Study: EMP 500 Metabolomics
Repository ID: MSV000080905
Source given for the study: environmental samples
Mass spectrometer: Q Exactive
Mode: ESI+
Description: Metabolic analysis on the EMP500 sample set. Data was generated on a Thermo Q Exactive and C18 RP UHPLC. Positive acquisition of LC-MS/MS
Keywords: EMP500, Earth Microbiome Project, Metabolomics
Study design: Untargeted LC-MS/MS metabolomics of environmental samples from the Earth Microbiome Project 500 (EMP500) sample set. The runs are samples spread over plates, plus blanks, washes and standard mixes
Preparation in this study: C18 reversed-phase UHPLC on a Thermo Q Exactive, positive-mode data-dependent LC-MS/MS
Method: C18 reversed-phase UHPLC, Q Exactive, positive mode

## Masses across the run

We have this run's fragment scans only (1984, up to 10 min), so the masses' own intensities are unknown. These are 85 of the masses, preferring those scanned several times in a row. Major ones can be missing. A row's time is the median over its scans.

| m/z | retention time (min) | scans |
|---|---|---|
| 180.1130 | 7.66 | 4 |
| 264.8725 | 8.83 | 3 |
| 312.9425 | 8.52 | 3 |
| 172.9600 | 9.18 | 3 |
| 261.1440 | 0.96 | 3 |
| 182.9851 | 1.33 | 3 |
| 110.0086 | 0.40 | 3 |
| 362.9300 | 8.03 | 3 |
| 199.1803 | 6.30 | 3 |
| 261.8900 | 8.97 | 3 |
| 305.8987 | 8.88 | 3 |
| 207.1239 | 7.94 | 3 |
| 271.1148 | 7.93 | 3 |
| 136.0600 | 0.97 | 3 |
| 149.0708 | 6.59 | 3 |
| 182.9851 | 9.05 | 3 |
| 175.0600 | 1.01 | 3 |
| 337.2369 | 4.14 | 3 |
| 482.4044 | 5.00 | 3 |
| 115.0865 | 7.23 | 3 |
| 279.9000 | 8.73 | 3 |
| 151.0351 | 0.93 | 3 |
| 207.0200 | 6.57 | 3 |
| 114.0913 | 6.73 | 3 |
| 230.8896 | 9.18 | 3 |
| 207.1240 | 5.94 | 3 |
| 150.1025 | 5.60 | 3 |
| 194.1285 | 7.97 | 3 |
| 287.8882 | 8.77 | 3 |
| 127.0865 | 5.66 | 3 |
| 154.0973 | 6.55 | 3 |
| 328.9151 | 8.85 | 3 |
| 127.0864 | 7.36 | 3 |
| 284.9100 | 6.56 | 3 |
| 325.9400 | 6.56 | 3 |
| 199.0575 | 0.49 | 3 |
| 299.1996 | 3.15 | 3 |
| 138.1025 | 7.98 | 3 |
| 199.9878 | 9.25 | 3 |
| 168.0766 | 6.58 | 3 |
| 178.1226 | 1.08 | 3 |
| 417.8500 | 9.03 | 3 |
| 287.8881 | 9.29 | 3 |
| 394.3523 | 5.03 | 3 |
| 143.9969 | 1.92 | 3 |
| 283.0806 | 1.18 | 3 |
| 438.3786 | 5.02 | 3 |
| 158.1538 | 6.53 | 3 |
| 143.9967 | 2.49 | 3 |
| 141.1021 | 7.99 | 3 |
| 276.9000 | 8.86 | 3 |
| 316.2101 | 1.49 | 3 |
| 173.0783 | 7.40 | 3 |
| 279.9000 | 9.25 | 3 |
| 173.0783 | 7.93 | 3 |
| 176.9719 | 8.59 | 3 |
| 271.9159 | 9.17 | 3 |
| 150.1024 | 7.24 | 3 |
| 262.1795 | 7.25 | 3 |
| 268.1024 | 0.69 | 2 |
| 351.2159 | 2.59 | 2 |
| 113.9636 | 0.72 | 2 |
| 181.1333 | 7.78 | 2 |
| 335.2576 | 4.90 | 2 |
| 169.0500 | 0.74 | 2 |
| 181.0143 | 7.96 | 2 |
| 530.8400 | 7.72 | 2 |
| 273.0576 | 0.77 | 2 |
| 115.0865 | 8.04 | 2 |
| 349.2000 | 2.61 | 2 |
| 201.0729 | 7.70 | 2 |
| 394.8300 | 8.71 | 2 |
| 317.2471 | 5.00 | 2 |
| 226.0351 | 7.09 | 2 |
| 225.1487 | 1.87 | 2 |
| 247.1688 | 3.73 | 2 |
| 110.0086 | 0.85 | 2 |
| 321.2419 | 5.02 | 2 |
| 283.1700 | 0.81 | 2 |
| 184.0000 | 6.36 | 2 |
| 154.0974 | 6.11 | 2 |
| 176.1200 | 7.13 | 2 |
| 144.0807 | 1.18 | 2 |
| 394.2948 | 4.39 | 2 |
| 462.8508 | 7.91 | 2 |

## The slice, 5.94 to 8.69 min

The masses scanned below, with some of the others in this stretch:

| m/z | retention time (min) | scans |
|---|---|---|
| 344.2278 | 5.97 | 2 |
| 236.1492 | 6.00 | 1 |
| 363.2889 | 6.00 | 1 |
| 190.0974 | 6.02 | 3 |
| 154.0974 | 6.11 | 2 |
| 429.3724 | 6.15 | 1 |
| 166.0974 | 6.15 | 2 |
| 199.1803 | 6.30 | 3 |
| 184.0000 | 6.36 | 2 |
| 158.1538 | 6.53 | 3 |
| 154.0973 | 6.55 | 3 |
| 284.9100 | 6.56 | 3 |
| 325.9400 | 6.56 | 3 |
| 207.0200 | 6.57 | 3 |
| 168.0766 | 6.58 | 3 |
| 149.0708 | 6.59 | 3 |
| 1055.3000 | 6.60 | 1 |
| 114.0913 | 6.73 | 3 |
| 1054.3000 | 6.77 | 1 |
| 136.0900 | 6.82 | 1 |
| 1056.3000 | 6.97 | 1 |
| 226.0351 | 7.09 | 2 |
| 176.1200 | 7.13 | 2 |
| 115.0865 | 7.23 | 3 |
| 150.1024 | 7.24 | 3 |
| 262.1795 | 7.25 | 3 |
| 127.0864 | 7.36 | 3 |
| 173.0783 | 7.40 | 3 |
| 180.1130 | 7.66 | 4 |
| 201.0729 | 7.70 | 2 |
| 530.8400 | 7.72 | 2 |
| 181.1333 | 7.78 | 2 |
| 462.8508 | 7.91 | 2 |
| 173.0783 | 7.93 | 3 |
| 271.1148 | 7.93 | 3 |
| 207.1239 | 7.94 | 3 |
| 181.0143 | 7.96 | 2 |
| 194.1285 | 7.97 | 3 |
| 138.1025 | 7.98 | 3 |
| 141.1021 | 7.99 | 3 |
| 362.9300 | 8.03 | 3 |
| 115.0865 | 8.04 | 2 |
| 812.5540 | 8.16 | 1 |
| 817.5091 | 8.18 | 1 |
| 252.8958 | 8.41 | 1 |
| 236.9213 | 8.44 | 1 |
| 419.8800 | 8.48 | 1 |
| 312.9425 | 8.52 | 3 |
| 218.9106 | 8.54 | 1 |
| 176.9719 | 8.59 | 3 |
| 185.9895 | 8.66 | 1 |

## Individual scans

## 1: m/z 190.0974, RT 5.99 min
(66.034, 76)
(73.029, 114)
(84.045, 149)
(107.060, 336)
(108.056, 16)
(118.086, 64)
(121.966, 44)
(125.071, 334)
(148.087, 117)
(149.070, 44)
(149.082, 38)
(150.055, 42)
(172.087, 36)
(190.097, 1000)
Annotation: The ion is C10H12N3O+. Estimated probability 1.00.
Peak formulas, by exact mass:
m/z 66.034 C4H4N+ (loss of C6H8N2O)
m/z 84.045 C4H6NO+ (loss of C6H6N2)
m/z 107.060 C6H7N2+ (loss of C4H5NO)
m/z 108.056 C5H6N3+ (loss of C5H6O)
m/z 125.071 C6H9N2O+ (loss of C4H3N)
m/z 148.087 C8H10N3+ (loss of C2H2O)
m/z 149.070 C8H9N2O+ (loss of C2H3N)
m/z 172.087 C10H10N3+ (loss of H2O)
m/z 190.097 C10H12N3O+ (precursor)

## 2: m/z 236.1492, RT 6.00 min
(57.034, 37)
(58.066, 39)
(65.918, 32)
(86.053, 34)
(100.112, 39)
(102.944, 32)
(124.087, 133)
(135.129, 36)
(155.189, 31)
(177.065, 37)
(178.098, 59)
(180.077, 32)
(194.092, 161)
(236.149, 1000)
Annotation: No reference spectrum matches. No formula scored well. Small ions: 124.087 C6H10N3+, 100.112 C6H14N+, 58.066 C3H8N+, 57.034 C3H5O+.

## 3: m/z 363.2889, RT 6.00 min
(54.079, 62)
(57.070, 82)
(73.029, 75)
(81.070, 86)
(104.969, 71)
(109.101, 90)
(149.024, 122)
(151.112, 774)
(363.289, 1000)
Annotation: The ion is C23H39O3+. A better scan would help confirm this. Estimated probability 0.97.
Peak formulas, by exact mass:
m/z 57.070 C4H9+
m/z 73.029 C3H5O2+
m/z 81.070 C6H9+
m/z 109.101 C8H13+
m/z 151.112 C10H15O+
m/z 363.289 C23H39O3+ (precursor)

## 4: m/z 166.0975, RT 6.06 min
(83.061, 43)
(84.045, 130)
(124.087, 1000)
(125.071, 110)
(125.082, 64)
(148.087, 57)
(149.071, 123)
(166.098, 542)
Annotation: The ion is C8H12N3O+. Estimated probability 1.00.
Peak formulas, by exact mass:
m/z 83.061 C4H7N2+ (loss of C4H5NO)
m/z 84.045 C4H6NO+ (loss of C4H6N2)
m/z 124.087 C6H10N3+ (loss of C2H2O)
m/z 125.071 C6H9N2O+ (loss of C2H3N)
m/z 148.087 C8H10N3+ (loss of H2O)
m/z 149.071 C8H9N2O+ (loss of NH3)
m/z 166.098 C8H12N3O+ (precursor)

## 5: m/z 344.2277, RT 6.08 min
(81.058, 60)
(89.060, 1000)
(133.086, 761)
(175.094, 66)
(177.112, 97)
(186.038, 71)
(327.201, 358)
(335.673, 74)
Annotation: C14H30O8, seen as [M+NH4]+; assigned to heptaethylene glycol, OCCOCCOCCOCCOCCOCCOCCO. Estimated probability 0.94. Likely class: Organooxygen compounds.
Peak formulas, by exact mass:
m/z 89.060 C4H9O2+ (piece *CCOCCO)
m/z 133.086 C6H13O3+ (piece *CCOCCOCCO)
m/z 177.112 C8H17O4+ (piece *CCOCCOCCOCCO)
m/z 327.201 C14H31O8+ (loss of NH3)
Structure candidates for C14H30O8 [M+NH4]+, most likely first:
heptaethylene glycol, OCCOCCOCCOCCOCCOCCOCCO 94%
something else 6%

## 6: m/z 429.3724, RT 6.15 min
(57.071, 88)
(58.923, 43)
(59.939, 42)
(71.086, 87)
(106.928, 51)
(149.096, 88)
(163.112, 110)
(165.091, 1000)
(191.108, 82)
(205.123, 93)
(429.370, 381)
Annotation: The ion is C29H49O2+. Estimated probability 0.98.
Peak formulas, by exact mass:
m/z 57.071 C4H9+
m/z 71.086 C5H11+
m/z 149.096 C10H13O+
m/z 163.112 C11H15O+
m/z 165.091 C10H13O2+
m/z 205.123 C13H17O2+
m/z 429.370 C29H49O2+ (precursor)

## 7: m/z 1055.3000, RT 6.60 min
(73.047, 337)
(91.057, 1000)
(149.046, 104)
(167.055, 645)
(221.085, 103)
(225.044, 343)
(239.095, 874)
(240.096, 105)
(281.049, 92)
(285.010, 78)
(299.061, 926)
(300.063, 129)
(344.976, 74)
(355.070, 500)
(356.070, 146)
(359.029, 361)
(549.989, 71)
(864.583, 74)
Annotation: Reads as siloxane background ion. Estimated probability 0.95.

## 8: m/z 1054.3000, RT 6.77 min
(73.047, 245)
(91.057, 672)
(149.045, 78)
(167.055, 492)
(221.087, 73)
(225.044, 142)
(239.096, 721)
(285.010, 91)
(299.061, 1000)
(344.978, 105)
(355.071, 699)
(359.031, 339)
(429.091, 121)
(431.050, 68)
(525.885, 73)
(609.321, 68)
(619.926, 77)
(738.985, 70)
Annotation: Reads as siloxane background ion. Estimated probability 0.95.

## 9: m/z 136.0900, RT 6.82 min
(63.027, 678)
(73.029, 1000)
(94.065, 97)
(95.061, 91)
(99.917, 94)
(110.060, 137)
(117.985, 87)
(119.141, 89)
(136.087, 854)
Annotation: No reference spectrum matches. No formula scored well.

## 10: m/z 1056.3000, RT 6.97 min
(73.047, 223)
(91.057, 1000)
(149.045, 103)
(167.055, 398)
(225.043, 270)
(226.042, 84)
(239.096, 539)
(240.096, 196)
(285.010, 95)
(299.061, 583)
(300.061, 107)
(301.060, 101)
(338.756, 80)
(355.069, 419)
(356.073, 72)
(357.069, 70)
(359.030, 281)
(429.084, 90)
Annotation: Reads as siloxane background ion. Estimated probability 0.95.

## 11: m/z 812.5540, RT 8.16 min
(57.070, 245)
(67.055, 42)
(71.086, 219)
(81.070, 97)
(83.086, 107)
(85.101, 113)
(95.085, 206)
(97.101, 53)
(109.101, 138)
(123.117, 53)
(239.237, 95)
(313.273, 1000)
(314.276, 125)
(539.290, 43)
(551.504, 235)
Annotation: Lipid: SQDG 16:0_16:0 (C41H78O12S, [M+NH4]+).
Peak formulas, by exact mass:
m/z 57.070 C4H9+
m/z 67.055 C5H7+
m/z 71.086 C5H11+
m/z 81.070 C6H9+
m/z 83.086 C6H11+
m/z 85.101 C6H13+
m/z 95.085 C7H11+
m/z 97.101 C7H13+
m/z 109.101 C8H13+
m/z 123.117 C9H15+
m/z 239.237 C16H31O+
m/z 313.273 C19H37O3+
m/z 539.290 C25H47O10S+
m/z 551.504 C35H67O4+

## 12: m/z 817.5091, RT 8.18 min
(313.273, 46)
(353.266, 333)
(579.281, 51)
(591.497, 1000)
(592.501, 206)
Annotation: Elutes with scan 11, and the two masses fit one molecule, C41H78O12S, as [M+NH4]+ there and [M+Na]+ here. Tentatively the lipid SQDG 32:0 (C41H78O12S, [M+Na]+). A better scan would help confirm this. Estimated probability 0.64.
Peak formulas, by exact mass:
m/z 313.273 C19H37O3+
m/z 353.266 C19H38NaO4+

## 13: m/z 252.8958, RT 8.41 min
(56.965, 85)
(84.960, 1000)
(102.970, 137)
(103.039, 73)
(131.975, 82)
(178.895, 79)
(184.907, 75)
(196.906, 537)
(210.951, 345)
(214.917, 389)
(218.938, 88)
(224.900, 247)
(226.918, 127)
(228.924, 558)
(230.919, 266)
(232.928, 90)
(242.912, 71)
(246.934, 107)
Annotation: Reads as inorganic or metal-containing ion. Estimated probability 0.65.

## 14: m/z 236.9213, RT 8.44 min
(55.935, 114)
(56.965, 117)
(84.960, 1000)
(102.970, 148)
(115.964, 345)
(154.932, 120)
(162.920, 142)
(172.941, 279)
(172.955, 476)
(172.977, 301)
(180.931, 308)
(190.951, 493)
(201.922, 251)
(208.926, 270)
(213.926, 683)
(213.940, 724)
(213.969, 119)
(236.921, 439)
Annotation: Reads as inorganic or metal-containing ion. Estimated probability 0.65.

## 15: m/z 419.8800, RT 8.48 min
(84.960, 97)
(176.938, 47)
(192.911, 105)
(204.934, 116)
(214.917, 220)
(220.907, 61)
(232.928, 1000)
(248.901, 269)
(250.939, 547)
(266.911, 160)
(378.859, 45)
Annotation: Reads as inorganic or metal-containing ion. Estimated probability 0.80.

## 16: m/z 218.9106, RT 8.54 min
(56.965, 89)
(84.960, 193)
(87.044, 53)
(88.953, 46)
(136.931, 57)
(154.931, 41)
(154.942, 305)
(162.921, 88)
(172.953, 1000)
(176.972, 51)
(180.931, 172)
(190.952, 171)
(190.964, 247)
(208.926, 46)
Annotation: Reads as inorganic or metal-containing ion. Estimated probability 0.80.

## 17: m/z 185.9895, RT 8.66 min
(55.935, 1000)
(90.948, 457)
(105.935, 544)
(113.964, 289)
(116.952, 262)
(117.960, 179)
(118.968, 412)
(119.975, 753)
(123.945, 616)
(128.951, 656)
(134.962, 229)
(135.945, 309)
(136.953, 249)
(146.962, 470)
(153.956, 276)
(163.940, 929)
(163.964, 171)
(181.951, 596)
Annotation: Reads as inorganic or metal-containing ion. Estimated probability 0.80.

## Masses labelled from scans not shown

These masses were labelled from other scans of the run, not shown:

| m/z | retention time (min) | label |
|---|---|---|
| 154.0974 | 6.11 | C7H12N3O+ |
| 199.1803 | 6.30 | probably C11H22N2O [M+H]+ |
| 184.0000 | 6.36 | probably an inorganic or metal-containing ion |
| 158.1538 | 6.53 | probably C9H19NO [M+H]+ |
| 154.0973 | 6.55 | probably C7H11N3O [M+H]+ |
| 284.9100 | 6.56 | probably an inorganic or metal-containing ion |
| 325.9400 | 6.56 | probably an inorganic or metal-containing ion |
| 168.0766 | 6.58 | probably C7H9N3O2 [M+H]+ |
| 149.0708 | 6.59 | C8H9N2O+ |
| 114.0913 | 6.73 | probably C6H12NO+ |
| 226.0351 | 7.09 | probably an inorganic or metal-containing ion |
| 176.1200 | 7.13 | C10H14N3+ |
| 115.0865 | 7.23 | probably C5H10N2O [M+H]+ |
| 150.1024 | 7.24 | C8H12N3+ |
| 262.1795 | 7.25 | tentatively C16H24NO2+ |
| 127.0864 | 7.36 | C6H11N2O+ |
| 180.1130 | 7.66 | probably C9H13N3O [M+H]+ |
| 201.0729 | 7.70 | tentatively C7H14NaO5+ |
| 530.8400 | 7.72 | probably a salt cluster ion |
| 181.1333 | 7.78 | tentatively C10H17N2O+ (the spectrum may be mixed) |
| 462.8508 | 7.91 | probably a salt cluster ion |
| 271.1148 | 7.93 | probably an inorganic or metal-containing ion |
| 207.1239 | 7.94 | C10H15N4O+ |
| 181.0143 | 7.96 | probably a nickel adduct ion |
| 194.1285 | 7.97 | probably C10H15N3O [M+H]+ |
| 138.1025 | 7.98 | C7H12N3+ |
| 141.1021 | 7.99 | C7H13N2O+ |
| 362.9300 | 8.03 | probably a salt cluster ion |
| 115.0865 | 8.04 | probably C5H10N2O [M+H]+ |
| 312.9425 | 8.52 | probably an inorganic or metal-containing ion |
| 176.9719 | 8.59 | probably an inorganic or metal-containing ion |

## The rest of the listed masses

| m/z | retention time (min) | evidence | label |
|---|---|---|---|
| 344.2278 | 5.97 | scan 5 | heptaethylene glycol, C14H30O8 [M+NH4]+, usually a lab contaminant |
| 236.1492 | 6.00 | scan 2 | unassigned |
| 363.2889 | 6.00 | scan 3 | probably C23H39O3+ |
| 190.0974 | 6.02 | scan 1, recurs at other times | C10H12N3O+ (perhaps background, or a peak's tail) |
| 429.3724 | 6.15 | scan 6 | C29H49O2+ |
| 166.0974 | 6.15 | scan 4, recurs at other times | C8H12N3O+ (perhaps background, or a peak's tail) |
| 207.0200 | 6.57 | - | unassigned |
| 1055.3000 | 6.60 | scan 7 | probably a siloxane background ion |
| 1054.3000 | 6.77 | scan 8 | probably a siloxane background ion |
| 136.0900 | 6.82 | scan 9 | unassigned |
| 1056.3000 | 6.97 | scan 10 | probably a siloxane background ion |
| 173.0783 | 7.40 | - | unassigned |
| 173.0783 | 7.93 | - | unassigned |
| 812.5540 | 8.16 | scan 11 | SQDG 16:0_16:0, C41H78O12S [M+NH4]+ |
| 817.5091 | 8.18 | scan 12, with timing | probably [M+Na]+ of the molecule that gives 812.5540 (SQDG 16:0_16:0) |
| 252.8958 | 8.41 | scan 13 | probably an inorganic or metal-containing ion |
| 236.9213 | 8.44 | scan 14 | probably an inorganic or metal-containing ion |
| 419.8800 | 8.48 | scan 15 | probably an inorganic or metal-containing ion |
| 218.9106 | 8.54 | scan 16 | probably an inorganic or metal-containing ion |
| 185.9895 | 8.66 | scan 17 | probably an inorganic or metal-containing ion |

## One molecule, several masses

- At 8.16 min, 2 masses probably come from one molecule, SQDG 16:0_16:0 (C41H78O12S): 812.5540 [M+NH4]+ and 817.5091 [M+Na]+.